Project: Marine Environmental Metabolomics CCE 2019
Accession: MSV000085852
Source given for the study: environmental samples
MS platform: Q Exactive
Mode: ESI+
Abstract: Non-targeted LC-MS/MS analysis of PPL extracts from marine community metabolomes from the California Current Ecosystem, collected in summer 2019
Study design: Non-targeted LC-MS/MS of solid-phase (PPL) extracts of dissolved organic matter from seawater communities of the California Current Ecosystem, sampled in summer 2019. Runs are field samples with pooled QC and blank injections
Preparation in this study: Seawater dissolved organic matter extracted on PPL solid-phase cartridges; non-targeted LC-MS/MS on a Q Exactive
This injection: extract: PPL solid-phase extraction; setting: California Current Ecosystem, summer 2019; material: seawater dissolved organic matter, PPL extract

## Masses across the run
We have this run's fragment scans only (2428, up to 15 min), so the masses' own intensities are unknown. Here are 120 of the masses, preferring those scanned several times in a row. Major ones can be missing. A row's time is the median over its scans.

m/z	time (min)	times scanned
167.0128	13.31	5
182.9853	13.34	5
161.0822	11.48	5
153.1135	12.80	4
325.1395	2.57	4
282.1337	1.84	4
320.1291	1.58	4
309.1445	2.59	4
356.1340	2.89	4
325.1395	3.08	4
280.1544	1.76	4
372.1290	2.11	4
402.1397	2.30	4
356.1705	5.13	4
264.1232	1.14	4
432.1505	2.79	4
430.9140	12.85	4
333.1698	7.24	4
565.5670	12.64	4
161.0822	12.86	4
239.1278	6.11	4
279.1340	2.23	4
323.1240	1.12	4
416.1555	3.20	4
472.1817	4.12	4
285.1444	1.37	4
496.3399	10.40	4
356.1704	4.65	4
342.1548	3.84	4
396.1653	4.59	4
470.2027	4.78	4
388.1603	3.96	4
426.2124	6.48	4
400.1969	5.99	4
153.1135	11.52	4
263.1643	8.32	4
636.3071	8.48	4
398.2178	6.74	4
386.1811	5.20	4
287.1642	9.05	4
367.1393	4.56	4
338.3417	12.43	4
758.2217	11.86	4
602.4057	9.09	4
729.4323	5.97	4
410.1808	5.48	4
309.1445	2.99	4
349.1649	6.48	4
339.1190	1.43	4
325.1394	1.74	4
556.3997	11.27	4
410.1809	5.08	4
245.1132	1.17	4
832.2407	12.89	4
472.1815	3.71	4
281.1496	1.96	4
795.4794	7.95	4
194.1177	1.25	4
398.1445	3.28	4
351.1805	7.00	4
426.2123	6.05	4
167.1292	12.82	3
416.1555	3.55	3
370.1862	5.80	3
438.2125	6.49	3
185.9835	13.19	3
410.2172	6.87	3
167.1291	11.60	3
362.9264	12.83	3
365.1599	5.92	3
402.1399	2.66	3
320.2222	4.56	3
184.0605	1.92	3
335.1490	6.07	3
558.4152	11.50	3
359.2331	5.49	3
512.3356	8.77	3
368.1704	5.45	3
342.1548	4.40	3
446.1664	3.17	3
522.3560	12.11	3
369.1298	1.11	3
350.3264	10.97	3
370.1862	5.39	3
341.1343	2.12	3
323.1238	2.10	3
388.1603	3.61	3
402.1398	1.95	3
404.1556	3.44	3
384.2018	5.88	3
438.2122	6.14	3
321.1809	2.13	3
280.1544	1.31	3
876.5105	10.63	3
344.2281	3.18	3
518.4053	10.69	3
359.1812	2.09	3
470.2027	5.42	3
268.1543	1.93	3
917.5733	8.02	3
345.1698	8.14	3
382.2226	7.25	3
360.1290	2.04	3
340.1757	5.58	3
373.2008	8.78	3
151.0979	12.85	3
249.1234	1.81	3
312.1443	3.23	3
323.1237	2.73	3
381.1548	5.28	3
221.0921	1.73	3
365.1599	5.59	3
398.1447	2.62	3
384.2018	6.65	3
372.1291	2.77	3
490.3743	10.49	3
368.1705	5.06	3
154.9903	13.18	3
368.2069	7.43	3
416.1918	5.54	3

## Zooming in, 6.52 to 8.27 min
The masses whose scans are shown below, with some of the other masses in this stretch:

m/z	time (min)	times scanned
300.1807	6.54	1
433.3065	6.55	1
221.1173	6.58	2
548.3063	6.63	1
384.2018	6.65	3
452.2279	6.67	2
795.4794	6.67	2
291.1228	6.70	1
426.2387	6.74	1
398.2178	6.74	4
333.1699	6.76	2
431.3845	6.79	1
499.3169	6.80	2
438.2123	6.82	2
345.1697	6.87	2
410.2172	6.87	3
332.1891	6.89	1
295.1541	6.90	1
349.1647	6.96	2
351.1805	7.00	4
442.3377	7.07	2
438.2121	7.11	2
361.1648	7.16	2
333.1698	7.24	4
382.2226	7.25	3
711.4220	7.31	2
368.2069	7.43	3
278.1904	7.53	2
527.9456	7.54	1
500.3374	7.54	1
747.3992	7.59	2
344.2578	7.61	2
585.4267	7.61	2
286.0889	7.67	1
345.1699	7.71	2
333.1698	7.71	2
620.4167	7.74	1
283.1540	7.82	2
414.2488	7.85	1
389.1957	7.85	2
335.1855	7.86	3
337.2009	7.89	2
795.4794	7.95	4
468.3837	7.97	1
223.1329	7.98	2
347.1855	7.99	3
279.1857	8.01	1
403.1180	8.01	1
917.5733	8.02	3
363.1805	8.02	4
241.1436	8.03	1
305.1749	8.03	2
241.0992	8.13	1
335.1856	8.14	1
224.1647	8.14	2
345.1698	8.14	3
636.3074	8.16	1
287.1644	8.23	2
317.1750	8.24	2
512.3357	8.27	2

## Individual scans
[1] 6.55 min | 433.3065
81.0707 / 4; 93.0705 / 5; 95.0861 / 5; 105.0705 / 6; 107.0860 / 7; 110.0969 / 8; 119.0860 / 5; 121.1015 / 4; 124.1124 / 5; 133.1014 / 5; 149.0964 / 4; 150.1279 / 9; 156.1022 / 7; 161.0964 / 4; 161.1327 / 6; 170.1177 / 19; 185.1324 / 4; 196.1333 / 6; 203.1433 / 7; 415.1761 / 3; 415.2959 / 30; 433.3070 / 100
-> Ion formula C25H41N2O4+; adduct and structure open.
Assigned peaks:
433.3070 precursor
415.2959 C25H39N2O3+ (H2O lost)
203.1433 C14H19O+
196.1333 C11H18NO2+
185.1324 C14H17+
170.1177 C9H16NO2+
161.1327 C12H17+
161.0964 C11H13O+
156.1022 C8H14NO2+
150.1279 C10H16N+
149.0964 C10H13O+
124.1124 C8H14N+
121.1015 C9H13+
119.0860 C9H11+
110.0969 C7H12N+
107.0860 C8H11+
105.0705 C8H9+
95.0861 C7H11+
93.0705 C7H9+
81.0707 C6H9+

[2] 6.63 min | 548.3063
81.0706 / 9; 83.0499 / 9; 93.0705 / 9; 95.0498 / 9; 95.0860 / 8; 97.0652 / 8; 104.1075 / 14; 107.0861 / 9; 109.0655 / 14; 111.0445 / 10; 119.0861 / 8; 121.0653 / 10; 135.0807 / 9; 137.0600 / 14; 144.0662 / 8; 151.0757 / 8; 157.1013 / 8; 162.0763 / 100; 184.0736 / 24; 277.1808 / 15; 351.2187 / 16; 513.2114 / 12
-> Ion formula probably C26H46NO11+.
Assigned peaks:
351.2187 C20H31O5+
277.1808 C17H25O3+
162.0763 C6H12NO4+
157.1013 C12H13+
151.0757 C9H11O2+
144.0662 C6H10NO3+
137.0600 C8H9O2+
135.0807 C9H11O+
121.0653 C8H9O+
119.0861 C9H11+
111.0445 C6H7O2+
109.0655 C7H9O+
107.0861 C8H11+
104.1075 C5H14NO+
97.0652 C6H9O+
95.0860 C7H11+
95.0498 C6H7O+
93.0705 C7H9+
83.0499 C5H7O+
81.0706 C6H9+

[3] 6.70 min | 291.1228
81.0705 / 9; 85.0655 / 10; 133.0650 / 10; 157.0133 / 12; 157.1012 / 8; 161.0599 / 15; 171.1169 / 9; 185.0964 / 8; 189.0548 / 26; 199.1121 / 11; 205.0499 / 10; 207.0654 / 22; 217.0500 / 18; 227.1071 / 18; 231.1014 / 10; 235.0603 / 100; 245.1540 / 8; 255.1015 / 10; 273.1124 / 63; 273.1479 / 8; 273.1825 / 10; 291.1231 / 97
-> Ion formula C16H19O5+; adduct and structure open.
Assigned peaks:
291.1231 precursor
273.1124 C16H17O4+ (H2O lost)
235.0603 C12H11O5+ (C4H8 lost)
227.1071 C15H15O2+ (CH2O2 + H2O lost)
217.0500 C12H9O4+ (C4H10O lost)
207.0654 C11H11O4+ (C5H8O lost)
205.0499 C11H9O4+ (C5H10O lost)
199.1121 C14H15O+ (C2H4O4 lost)
189.0548 C11H9O3+
185.0964 C13H13O+
171.1169 C13H15+
161.0599 C10H9O2+
157.1012 C12H13+
157.0133 C6H5O5+
133.0650 C9H9O+
85.0655 C5H9O+
81.0705 C6H9+

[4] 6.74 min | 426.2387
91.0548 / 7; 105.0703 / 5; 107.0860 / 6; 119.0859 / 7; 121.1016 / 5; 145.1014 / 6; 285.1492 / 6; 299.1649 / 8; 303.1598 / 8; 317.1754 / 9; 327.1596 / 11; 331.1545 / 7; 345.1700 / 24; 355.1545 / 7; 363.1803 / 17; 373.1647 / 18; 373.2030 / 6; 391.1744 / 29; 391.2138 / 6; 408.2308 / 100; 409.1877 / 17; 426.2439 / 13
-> Best formula C24H31N3O4 as [M+H]+; not identified further.
Assigned peaks:
426.2439 precursor
408.2308 C24H30N3O3+ (H2O lost)
345.1700 C18H23N3O4+•
327.1596 C20H23O4+ (C4H9N3 lost)
317.1754 C19H25O4+
303.1598 C18H23O4+
299.1649 C19H23O3+
285.1492 C18H21O3+
121.1016 C9H13+
119.0859 C9H11+
107.0860 C8H11+
105.0703 C8H9+
91.0548 C7H7+

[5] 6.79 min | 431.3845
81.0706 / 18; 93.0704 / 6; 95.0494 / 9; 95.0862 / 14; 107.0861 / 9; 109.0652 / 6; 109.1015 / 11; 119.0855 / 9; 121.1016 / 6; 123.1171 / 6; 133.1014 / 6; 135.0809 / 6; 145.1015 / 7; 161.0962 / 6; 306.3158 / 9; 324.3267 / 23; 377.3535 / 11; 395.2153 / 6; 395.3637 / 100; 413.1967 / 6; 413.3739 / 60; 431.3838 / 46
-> Likely formula C24H50N2O4 ([M+H]+, ion C24H51N2O4+).
Assigned peaks:
431.3838 precursor
395.3637 C24H47N2O2+ (2 H2O lost)
377.3535 C24H45N2O+ (3 H2O lost)
324.3267 C21H42NO+
306.3158 C21H40N+
161.0962 C11H13O+
135.0809 C9H11O+
123.1171 C9H15+
121.1016 C9H13+
119.0855 C9H11+
109.1015 C8H13+
109.0652 C7H9O+
107.0861 C8H11+
95.0862 C7H11+
95.0494 C6H7O+
93.0704 C7H9+
81.0706 C6H9+

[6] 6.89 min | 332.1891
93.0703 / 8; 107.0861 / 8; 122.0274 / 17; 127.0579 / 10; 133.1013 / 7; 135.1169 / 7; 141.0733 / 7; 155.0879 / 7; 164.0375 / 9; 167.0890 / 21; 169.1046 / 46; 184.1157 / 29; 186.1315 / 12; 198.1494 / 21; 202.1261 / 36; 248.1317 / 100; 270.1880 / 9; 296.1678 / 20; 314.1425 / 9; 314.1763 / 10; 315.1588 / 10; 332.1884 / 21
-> Likely formula C16H29NO4S ([M+H]+, ion C16H30NO4S+).
Assigned peaks:
332.1884 precursor
248.1317 C11H22NO3S+ (C5H8O lost)
202.1261 C10H20NOS+
198.1494 C11H20NO2+
186.1315 C10H20NS+
184.1157 C10H18NS+
169.1046 C10H17S+
167.0890 C10H15S+
164.0375 C5H10NO3S+
141.0733 C8H13S+
135.1169 C10H15+
127.0579 C7H11S+
122.0274 C3H8NO2S+
107.0861 C8H11+
93.0703 C7H9+

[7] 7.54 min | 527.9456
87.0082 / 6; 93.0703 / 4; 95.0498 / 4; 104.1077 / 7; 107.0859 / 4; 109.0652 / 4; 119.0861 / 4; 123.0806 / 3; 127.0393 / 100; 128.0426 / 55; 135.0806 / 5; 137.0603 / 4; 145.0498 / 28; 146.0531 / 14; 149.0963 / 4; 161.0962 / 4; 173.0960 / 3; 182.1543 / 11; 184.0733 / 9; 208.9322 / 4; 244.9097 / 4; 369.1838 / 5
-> Fragments with one fitting formula: 127.0393 C6H7O3+, 104.1077 C5H14NO+, 87.0082 C3H3O3+.

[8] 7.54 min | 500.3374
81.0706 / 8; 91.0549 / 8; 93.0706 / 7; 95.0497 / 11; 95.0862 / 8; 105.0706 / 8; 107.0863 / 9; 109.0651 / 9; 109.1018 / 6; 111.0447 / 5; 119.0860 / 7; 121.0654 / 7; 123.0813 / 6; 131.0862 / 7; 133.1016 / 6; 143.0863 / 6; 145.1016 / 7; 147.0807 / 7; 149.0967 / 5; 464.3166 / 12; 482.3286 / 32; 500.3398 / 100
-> Ion formula C30H46NO5+; adduct and structure open.
Assigned peaks:
500.3398 precursor
482.3286 C30H44NO4+ (H2O lost)
464.3166 C30H42NO3+ (2 H2O lost)
149.0967 C10H13O+
147.0807 C10H11O+
143.0863 C11H11+
131.0862 C10H11+
123.0813 C8H11O+
121.0654 C8H9O+
119.0860 C9H11+
111.0447 C6H7O2+
109.1018 C8H13+
109.0651 C7H9O+
107.0863 C8H11+
105.0706 C8H9+
95.0862 C7H11+
95.0497 C6H7O+
93.0706 C7H9+
91.0549 C7H7+
81.0706 C6H9+

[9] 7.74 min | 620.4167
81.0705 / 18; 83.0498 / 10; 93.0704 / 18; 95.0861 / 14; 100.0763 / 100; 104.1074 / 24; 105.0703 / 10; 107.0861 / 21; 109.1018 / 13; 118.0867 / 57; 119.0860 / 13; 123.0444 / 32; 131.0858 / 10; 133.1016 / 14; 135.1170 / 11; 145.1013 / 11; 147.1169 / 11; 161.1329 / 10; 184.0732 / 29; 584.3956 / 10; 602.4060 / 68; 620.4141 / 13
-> Ion formula C35H58NO8+; adduct and structure open.
Assigned peaks:
620.4141 precursor
602.4060 C35H56NO7+ (H2O lost)
584.3956 C35H54NO6+ (2 H2O lost)
161.1329 C12H17+
147.1169 C11H15+
135.1170 C10H15+
131.0858 C10H11+
123.0444 C7H7O2+
119.0860 C9H11+
118.0867 C5H12NO2+
109.1018 C8H13+
107.0861 C8H11+
105.0703 C8H9+
104.1074 C5H14NO+
100.0763 C5H10NO+
95.0861 C7H11+
93.0704 C7H9+
83.0498 C5H7O+
81.0705 C6H9+

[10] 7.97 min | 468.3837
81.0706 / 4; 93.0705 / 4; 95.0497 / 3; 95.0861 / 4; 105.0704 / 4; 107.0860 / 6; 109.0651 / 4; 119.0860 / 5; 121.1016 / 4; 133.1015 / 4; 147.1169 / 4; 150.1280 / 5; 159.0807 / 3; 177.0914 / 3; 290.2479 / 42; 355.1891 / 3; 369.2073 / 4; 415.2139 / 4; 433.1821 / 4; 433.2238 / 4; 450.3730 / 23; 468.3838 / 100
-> Ion formula probably C31H50NO2+.

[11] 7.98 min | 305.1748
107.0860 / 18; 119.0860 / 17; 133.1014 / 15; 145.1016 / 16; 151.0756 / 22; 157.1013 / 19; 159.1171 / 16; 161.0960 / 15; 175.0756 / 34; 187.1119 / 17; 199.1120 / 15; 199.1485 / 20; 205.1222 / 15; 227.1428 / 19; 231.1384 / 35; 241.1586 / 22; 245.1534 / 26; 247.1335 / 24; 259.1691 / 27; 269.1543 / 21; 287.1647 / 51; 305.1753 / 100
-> Level 3: related to the [M+H]+ ion of parthenolide, C=C1C(=O)OC2C1CCC(C)=CCCC1(C)OC21, with +C3H4O (+56.0262 Da). 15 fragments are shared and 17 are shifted. Ion C18H25O4+, neutral C18H24O4. The formula is firmer than the structure.
Assigned peaks:
305.1753 precursor
287.1647 C18H23O3+ (H2O lost)
269.1543 C18H21O2+ (2 H2O lost)
247.1335 C15H19O3+ (C3H6O lost)
231.1384 C15H19O2+ (C3H6O2 lost)
199.1120 C14H15O+
187.1119 C13H15O+
175.0756 C11H11O2+
161.0960 C11H13O+
159.1171 C12H15+
157.1013 C12H13+
151.0756 C9H11O2+
119.0860 C9H11+
107.0860 C8H11+

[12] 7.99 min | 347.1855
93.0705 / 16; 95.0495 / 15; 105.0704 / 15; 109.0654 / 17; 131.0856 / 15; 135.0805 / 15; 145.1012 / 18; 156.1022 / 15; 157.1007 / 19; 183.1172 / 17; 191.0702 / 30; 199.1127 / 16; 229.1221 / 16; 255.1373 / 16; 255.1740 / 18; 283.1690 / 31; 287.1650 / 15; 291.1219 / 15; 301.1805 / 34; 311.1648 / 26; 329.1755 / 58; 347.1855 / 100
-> Ion formula C20H27O5+; adduct and structure open.
Assigned peaks:
347.1855 precursor
329.1755 C20H25O4+ (H2O lost)
311.1648 C20H23O3+ (2 H2O lost)
301.1805 C19H25O3+ (CH2O2 lost)
287.1650 C18H23O3+ (C2H4O2 lost)
199.1127 C14H15O+
191.0702 C11H11O3+
183.1172 C14H15+
135.0805 C9H11O+
131.0856 C10H11+
109.0654 C7H9O+
105.0704 C8H9+
95.0495 C6H7O+
93.0705 C7H9+

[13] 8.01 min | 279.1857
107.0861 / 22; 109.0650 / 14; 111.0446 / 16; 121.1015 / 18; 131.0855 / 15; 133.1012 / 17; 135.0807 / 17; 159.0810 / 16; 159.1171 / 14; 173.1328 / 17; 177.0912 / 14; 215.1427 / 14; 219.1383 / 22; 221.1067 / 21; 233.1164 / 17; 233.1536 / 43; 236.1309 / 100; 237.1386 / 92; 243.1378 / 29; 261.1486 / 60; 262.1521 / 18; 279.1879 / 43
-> Ion formula probably C19H23N2+.

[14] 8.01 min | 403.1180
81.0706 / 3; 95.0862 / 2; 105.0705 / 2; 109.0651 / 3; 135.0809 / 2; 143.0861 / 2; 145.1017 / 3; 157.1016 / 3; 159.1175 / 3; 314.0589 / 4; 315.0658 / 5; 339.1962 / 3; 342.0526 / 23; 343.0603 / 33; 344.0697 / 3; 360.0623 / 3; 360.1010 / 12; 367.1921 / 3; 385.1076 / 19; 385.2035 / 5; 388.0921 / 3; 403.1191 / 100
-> Fragments with one fitting formula: 159.1175 C12H15+, 157.1016 C12H13+, 143.0861 C11H11+, 135.0809 C9H11O+, 109.0651 C7H9O+, 105.0705 C8H9+, 95.0862 C7H11+, 81.0706 C6H9+.

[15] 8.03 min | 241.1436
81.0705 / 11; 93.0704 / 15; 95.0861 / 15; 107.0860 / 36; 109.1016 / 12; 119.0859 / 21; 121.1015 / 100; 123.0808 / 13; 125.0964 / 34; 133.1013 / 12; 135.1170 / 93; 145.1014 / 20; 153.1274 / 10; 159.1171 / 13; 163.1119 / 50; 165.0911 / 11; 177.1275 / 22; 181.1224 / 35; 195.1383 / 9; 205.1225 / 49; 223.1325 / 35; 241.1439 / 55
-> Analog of 12-hydroxyjasmonic acid (O=C(O)CC1CCC(=O)C1CC=CCCO); mass difference +14.0157, +CH2. (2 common, 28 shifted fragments) Ion C13H21O4+, neutral C13H20O4. Treat the relationship as a lead only.
Assigned peaks:
241.1439 precursor
205.1225 C13H17O2+ (2 H2O lost)
181.1224 C11H17O2+ (C2H4O2 lost)
177.1275 C12H17O+ (CH2O2 + H2O lost)
165.0911 C10H13O2+ (C3H8O2 lost)
163.1119 C11H15O+ (C2H6O3 lost)
159.1171 C12H15+
135.1170 C10H15+
123.0808 C8H11O+
121.1015 C9H13+
119.0859 C9H11+
107.0860 C8H11+
95.0861 C7H11+
93.0704 C7H9+
81.0705 C6H9+

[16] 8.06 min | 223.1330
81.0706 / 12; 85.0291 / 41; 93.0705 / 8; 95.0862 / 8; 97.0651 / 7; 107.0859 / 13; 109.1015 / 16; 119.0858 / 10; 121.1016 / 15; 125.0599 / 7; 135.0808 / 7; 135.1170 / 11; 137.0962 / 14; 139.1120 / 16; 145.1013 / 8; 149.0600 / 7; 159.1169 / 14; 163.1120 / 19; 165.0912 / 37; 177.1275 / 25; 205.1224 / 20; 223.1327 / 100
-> Ion formula C13H19O3+; adduct and structure open.
Assigned peaks:
223.1327 precursor
205.1224 C13H17O2+ (H2O lost)
177.1275 C12H17O+ (CH2O2 lost)
165.0912 C10H13O2+ (C3H6O lost)
163.1120 C11H15O+ (C2H4O2 lost)
159.1169 C12H15+ (CH2O2 + H2O lost)
149.0600 C9H9O2+ (C4H10O lost)
139.1120 C9H15O+ (C4H4O2 lost)
137.0962 C9H13O+ (C4H6O2 lost)
135.1170 C10H15+ (C3H4O3 lost)
135.0808 C9H11O+ (C4H8O2 lost)
125.0599 C7H9O2+ (C6H10O lost)
121.1016 C9H13+
119.0858 C9H11+
109.1015 C8H13+
107.0859 C8H11+
97.0651 C6H9O+
95.0862 C7H11+
93.0705 C7H9+
85.0291 C4H5O2+
81.0706 C6H9+

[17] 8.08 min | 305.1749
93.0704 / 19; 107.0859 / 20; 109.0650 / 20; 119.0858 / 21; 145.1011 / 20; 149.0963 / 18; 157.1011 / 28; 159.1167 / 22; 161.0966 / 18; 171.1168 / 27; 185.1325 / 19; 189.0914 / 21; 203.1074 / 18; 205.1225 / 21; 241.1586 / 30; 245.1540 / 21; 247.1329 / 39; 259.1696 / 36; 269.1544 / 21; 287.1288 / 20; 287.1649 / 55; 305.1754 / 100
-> Ion formula C18H25O4+; adduct and structure open.
Assigned peaks:
305.1754 precursor
287.1649 C18H23O3+ (H2O lost)
269.1544 C18H21O2+ (2 H2O lost)
259.1696 C17H23O2+ (CH2O2 lost)
245.1540 C16H21O2+ (C2H4O2 lost)
205.1225 C13H17O2+
203.1074 C13H15O2+
189.0914 C12H13O2+
185.1325 C14H17+
171.1168 C13H15+
161.0966 C11H13O+
159.1167 C12H15+
157.1011 C12H13+
149.0963 C10H13O+
119.0858 C9H11+
109.0650 C7H9O+
107.0859 C8H11+
93.0704 C7H9+

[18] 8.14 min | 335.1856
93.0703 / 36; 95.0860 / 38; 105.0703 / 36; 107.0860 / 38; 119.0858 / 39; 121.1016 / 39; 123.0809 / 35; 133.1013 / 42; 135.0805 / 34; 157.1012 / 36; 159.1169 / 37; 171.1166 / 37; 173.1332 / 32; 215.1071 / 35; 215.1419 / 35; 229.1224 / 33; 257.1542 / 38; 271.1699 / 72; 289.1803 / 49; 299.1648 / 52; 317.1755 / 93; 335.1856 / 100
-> Ion formula C19H27O5+; adduct and structure open.
Assigned peaks:
335.1856 precursor
317.1755 C19H25O4+ (H2O lost)
299.1648 C19H23O3+ (2 H2O lost)
289.1803 C18H25O3+ (CH2O2 lost)
271.1699 C18H23O2+ (CH2O2 + H2O lost)
257.1542 C17H21O2+ (C2H6O3 lost)
229.1224 C15H17O2+
215.1071 C14H15O2+
173.1332 C13H17+
171.1166 C13H15+
159.1169 C12H15+
157.1012 C12H13+
135.0805 C9H11O+
123.0809 C8H11O+
121.1016 C9H13+
119.0858 C9H11+
107.0860 C8H11+
105.0703 C8H9+
95.0860 C7H11+
93.0703 C7H9+

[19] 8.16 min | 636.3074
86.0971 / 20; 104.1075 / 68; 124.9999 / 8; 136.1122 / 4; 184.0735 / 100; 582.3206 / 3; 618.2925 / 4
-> Fragments with one fitting formula: 104.1075 C5H14NO+, 86.0971 C5H12N+.

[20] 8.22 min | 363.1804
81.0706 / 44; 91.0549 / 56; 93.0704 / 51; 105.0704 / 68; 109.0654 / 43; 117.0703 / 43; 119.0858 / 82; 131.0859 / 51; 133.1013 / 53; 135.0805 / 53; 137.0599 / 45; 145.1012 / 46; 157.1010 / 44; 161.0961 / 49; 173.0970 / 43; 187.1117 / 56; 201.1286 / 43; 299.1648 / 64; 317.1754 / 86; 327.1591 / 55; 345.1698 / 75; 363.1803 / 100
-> Likely formula C20H26O6 ([M+H]+, ion C20H27O6+).
Assigned peaks:
363.1803 precursor
317.1754 C19H25O4+ (CH2O2 lost)
299.1648 C19H23O3+ (CH2O2 + H2O lost)
201.1286 C14H17O+
187.1117 C13H15O+
173.0970 C12H13O+
161.0961 C11H13O+
157.1010 C12H13+
137.0599 C8H9O2+
135.0805 C9H11O+
131.0859 C10H11+
119.0858 C9H11+
117.0703 C9H9+
109.0654 C7H9O+
105.0704 C8H9+
93.0704 C7H9+
91.0549 C7H7+
81.0706 C6H9+

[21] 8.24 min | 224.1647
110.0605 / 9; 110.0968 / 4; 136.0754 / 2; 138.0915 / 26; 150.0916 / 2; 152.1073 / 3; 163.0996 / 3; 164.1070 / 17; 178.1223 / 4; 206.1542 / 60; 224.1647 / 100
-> Ion formula C13H22NO2+; adduct and structure open.
Assigned peaks:
224.1647 precursor
206.1542 C13H20NO+ (H2O lost)
164.1070 C10H14NO+ (C3H8O lost)
152.1073 C9H14NO+ (C4H8O lost)
138.0915 C8H12NO+ (C5H10O lost)
110.0968 C7H12N+
110.0605 C6H8NO+

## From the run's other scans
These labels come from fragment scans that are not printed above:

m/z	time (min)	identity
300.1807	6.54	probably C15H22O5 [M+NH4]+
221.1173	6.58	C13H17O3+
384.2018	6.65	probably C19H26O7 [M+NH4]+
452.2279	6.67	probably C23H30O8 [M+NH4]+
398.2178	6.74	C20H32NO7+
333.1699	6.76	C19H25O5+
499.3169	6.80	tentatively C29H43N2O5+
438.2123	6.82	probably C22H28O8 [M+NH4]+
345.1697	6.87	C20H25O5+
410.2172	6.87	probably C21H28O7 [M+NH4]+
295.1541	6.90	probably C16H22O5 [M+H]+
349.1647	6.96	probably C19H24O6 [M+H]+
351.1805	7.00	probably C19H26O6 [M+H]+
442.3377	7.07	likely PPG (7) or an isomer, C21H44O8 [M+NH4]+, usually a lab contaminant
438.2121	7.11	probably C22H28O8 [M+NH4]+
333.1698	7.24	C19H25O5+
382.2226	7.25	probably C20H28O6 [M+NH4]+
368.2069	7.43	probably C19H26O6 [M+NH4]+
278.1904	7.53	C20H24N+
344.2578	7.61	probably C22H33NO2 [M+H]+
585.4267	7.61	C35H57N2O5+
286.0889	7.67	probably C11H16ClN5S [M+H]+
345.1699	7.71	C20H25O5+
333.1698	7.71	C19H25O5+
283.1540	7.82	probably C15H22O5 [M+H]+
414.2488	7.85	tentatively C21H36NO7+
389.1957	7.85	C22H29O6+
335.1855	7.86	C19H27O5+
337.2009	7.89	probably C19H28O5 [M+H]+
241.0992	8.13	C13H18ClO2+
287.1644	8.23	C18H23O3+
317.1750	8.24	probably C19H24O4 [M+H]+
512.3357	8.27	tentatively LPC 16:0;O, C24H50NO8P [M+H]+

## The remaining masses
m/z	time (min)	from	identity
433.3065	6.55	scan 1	C25H41N2O4+
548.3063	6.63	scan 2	tentatively C26H46NO11+
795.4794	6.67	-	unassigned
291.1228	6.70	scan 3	C16H19O5+
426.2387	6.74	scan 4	probably C24H31N3O4 [M+H]+
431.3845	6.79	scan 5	probably C24H50N2O4 [M+H]+
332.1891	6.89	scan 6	probably C16H29NO4S [M+H]+
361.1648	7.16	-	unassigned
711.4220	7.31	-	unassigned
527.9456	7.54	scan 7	unassigned
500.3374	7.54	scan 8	C30H46NO5+
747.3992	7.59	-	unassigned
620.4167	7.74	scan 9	C35H58NO8+
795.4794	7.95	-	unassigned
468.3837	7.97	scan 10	tentatively C31H50NO2+
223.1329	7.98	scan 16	C13H19O3+
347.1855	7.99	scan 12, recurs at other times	C20H27O5+ (perhaps background, or a peak's tail)
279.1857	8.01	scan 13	tentatively C19H23N2+
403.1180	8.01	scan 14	unassigned
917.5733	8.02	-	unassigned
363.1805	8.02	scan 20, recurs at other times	probably C20H26O6 [M+H]+ (perhaps background, or a peak's tail)
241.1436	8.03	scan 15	C13H21O4+
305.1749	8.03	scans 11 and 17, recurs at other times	probably C18H24O4 [M+H]+ (perhaps background, or a peak's tail)
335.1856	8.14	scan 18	C19H27O5+
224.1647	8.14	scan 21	C13H22NO2+
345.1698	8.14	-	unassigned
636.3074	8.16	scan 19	unassigned